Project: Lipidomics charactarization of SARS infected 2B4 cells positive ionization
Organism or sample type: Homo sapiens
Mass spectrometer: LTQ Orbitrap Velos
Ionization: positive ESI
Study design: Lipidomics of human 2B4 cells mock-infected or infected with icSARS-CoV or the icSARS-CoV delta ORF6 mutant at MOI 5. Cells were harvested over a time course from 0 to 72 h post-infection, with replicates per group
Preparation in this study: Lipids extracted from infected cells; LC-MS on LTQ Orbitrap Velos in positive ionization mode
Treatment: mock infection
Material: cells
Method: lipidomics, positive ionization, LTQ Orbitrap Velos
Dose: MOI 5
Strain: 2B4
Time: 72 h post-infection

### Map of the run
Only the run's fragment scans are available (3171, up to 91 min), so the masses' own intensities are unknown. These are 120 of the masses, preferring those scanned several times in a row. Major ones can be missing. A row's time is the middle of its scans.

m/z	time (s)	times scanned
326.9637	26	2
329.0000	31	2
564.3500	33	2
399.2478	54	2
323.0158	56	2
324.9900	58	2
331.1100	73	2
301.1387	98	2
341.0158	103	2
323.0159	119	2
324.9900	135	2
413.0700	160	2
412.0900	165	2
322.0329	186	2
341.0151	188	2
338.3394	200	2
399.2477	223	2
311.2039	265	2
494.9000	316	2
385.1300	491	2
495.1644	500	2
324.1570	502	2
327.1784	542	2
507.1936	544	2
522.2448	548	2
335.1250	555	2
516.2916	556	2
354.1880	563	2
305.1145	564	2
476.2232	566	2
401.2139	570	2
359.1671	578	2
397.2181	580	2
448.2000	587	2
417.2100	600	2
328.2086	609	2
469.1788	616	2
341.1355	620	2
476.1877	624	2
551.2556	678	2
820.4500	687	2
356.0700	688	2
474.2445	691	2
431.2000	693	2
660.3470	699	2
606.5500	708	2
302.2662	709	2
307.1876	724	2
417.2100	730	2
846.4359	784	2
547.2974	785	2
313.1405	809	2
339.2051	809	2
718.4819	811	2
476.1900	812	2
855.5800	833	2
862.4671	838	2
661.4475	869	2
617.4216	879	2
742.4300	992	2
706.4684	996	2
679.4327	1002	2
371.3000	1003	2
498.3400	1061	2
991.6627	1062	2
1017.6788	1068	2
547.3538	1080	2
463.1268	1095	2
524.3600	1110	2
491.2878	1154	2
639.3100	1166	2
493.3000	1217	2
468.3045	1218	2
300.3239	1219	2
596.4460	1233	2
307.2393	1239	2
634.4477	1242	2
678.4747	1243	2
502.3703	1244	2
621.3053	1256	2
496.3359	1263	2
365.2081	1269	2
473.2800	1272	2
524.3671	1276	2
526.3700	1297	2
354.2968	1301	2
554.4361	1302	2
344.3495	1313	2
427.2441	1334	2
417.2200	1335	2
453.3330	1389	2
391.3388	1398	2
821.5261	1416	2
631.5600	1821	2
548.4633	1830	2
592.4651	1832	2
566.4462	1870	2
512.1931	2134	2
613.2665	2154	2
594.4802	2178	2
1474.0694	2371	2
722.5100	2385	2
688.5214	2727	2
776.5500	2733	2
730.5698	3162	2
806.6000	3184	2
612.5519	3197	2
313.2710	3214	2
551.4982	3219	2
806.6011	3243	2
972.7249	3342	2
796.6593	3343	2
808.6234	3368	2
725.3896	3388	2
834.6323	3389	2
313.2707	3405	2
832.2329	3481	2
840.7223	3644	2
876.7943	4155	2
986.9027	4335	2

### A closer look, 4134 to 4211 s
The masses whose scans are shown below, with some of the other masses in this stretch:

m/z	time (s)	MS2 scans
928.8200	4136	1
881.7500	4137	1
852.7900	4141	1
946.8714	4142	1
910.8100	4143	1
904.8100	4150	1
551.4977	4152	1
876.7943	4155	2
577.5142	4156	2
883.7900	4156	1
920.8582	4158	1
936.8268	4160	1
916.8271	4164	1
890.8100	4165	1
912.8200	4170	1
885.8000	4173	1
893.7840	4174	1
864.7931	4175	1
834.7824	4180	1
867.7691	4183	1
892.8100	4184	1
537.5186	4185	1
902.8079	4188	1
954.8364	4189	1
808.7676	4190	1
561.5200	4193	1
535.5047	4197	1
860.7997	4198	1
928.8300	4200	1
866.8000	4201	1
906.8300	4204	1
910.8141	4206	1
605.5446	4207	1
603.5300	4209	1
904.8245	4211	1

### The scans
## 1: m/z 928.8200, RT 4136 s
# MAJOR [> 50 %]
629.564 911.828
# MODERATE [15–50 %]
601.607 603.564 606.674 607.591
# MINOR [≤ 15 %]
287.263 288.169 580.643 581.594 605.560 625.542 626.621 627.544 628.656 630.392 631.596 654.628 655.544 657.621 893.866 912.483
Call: Best ion formula, uncertain: C59H108NO6+. What was isolated is the M+2 isotope of that ion.

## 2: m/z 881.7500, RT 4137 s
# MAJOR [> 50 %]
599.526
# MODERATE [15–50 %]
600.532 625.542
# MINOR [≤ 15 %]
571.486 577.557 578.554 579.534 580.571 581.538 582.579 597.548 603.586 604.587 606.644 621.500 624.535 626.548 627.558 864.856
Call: Composition C55H102NaO6+; not identified further. A better scan would help confirm this.

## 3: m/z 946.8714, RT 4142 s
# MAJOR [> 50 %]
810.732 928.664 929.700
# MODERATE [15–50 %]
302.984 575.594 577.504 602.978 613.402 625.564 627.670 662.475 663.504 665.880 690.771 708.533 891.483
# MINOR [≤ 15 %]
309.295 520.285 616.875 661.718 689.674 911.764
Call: Best ion formula, uncertain: C60H116NO6+.

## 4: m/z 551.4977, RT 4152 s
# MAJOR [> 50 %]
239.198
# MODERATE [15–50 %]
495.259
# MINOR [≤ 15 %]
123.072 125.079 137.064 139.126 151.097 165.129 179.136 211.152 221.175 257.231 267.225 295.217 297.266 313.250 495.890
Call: Best ion formula, uncertain: C35H67O4+. A better scan would help confirm this.
Peak formulas, by exact mass: m/z 239.198 C15H27O2+

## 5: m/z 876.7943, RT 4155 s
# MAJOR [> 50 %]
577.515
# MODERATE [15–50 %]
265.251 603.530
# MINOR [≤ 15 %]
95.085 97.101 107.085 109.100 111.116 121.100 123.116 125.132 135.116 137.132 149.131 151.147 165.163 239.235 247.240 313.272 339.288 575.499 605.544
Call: Level 3: TG 52:2 | C55H102O6 | [M+NH4]+.
Peak formulas, by exact mass: m/z 95.085 C7H11+; m/z 97.101 C7H13+; m/z 109.100 C8H13+; m/z 111.116 C8H15+; m/z 121.100 C9H13+; m/z 123.116 C9H15+; m/z 135.116 C10H15+; m/z 149.131 C11H17+; m/z 239.235 C16H31O+; m/z 247.240 C18H31+; m/z 265.251 C18H33O+; m/z 575.499 C37H67O4+; m/z 577.515 C37H69O4+; m/z 603.530 C39H71O4+; m/z 605.544 C39H73O4+

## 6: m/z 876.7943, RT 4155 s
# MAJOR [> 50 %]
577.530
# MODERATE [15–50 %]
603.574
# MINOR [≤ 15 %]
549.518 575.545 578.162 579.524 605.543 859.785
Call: Best ion formula, uncertain: C55H106NO6+. A better scan would help confirm this.

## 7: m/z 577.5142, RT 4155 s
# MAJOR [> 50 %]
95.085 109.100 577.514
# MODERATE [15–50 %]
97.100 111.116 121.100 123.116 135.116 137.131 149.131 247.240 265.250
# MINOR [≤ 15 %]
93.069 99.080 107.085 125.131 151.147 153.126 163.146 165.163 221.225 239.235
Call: Composition C37H69O4+; not identified further.
Peak formulas, by exact mass: m/z 93.069 C7H9+; m/z 95.085 C7H11+; m/z 97.100 C7H13+; m/z 99.080 C6H11O+; m/z 107.085 C8H11+; m/z 109.100 C8H13+; m/z 111.116 C8H15+; m/z 121.100 C9H13+; m/z 123.116 C9H15+; m/z 125.131 C9H17+; m/z 135.116 C10H15+; m/z 137.131 C10H17+; m/z 149.131 C11H17+; m/z 151.147 C11H19+; m/z 163.146 C12H19+; m/z 165.163 C12H21+; m/z 239.235 C16H31O+; m/z 247.240 C18H31+; m/z 265.250 C18H33O+; m/z 577.514 C37H69O4+ precursor

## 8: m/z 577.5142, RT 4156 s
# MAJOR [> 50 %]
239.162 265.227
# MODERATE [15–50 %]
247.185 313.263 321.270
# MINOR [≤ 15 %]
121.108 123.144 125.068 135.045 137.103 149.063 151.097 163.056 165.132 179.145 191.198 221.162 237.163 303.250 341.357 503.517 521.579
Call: Composition C37H69O4+; not identified further. A better scan would help confirm this.

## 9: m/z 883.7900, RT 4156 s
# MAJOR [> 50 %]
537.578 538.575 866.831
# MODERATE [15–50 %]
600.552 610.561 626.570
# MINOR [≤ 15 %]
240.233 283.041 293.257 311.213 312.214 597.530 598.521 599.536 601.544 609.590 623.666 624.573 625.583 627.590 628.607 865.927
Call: Best ion formula, uncertain: C57H104NO5+. What was isolated is the M+1 isotope of that ion.

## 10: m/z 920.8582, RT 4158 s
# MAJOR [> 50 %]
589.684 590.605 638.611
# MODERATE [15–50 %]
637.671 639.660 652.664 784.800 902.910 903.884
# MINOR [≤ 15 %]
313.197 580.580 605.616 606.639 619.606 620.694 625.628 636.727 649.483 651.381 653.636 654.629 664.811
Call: Composition C58H114NO6+; not identified further.

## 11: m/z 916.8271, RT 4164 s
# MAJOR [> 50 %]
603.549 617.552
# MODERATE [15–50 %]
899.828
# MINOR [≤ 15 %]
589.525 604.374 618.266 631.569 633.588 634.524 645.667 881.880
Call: Composition C58H110NO6+; not identified further. A better scan would help confirm this.
Peak formulas, by exact mass: m/z 603.549 C36H75O6+

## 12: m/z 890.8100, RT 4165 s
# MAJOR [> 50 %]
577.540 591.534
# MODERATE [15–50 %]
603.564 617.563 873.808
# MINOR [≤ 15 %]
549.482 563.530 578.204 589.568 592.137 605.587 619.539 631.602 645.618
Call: Best ion formula, uncertain: C56H108NO6+.

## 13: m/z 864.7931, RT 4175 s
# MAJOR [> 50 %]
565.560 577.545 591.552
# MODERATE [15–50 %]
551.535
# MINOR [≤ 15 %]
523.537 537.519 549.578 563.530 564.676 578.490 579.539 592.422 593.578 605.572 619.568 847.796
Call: Best ion formula, uncertain: C54H106NO6+. A better scan would help confirm this.

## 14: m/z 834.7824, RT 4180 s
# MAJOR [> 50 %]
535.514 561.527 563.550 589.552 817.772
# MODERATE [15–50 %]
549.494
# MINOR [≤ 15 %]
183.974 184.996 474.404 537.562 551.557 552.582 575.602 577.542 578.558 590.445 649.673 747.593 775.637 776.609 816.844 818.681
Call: Best ion formula, uncertain: C53H104NO5+.

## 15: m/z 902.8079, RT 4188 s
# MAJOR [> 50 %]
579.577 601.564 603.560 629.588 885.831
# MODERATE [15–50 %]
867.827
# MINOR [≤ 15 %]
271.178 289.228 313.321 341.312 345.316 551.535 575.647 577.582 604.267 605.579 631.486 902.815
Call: Composition C57H108NO6+; not identified further. A better scan would help confirm this.

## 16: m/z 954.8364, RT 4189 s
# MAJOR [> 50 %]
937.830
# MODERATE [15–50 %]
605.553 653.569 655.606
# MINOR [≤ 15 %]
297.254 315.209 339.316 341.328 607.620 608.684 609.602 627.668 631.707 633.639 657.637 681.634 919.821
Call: Best ion formula, uncertain: C61H110NO6+. What was isolated is the M+2 isotope of that ion.

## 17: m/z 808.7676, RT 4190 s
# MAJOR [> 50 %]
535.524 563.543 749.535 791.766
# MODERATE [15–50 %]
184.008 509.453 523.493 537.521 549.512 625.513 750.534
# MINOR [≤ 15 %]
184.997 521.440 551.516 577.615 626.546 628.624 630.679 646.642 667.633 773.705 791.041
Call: Best ion formula, uncertain: C51H102NO5+. Much of the strong signal is not assigned to this ion.

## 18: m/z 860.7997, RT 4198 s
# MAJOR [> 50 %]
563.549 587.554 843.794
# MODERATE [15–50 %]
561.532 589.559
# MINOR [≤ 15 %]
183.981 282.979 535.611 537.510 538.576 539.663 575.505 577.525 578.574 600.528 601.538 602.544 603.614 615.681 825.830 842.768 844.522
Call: Best ion formula, uncertain: C55H106NO5+. A better scan would help confirm this.
Peak formulas, by exact mass: m/z 587.554 C36H75O5+; m/z 601.538 C39H71NO3+•; m/z 843.794 C55H105NO4+•

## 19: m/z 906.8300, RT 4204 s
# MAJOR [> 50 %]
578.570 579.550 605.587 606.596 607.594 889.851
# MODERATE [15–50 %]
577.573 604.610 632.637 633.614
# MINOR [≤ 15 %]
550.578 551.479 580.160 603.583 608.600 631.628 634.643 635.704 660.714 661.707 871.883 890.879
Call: Best ion formula, uncertain: C57H110NO6+. What was isolated is the M+2 isotope of that ion.

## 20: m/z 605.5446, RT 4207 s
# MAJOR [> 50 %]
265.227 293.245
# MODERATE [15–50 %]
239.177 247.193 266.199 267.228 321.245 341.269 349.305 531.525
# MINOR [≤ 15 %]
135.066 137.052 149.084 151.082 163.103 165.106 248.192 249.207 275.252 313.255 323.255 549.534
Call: Best ion formula, uncertain: C39H73O4+. A better scan would help confirm this.

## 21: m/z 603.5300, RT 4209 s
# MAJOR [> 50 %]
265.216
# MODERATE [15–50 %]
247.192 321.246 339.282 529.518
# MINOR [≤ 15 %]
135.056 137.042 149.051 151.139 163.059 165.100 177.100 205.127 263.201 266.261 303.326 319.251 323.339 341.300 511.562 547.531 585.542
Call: Best ion formula, uncertain: C39H71O4+.

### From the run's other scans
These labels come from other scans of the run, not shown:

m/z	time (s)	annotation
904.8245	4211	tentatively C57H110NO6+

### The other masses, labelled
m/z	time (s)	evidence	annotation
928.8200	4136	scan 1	perhaps an isotope peak of C59H108NO6+
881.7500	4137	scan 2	probably C55H102NaO6+
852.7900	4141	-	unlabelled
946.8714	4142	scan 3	tentatively C60H116NO6+
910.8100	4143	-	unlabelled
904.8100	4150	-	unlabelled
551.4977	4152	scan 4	tentatively C35H67O4+
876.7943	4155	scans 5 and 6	TG 52:2, C55H102O6 [M+NH4]+
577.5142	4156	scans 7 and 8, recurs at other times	C37H69O4+ (perhaps background, or a peak's tail)
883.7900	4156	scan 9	perhaps an isotope peak of C57H104NO5+
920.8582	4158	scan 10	probably C58H114NO6+
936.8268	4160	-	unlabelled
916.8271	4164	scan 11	probably C58H110NO6+
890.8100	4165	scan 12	tentatively C56H108NO6+
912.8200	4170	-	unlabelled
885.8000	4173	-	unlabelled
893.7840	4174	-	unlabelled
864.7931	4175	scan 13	tentatively C54H106NO6+
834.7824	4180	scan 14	tentatively C53H104NO5+
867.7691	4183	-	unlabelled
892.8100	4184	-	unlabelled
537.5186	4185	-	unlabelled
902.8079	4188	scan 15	probably C57H108NO6+
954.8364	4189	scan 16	perhaps an isotope peak of C61H110NO6+
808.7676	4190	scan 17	tentatively C51H102NO5+ (the spectrum may be mixed)
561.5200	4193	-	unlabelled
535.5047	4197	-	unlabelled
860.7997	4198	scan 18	tentatively C55H106NO5+
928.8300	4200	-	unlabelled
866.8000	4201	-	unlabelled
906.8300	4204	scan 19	perhaps an isotope peak of C57H110NO6+
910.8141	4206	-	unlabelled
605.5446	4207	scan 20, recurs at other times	tentatively C39H73O4+ (perhaps background, or a peak's tail)
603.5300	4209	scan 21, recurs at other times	tentatively C39H71O4+ (perhaps background, or a peak's tail)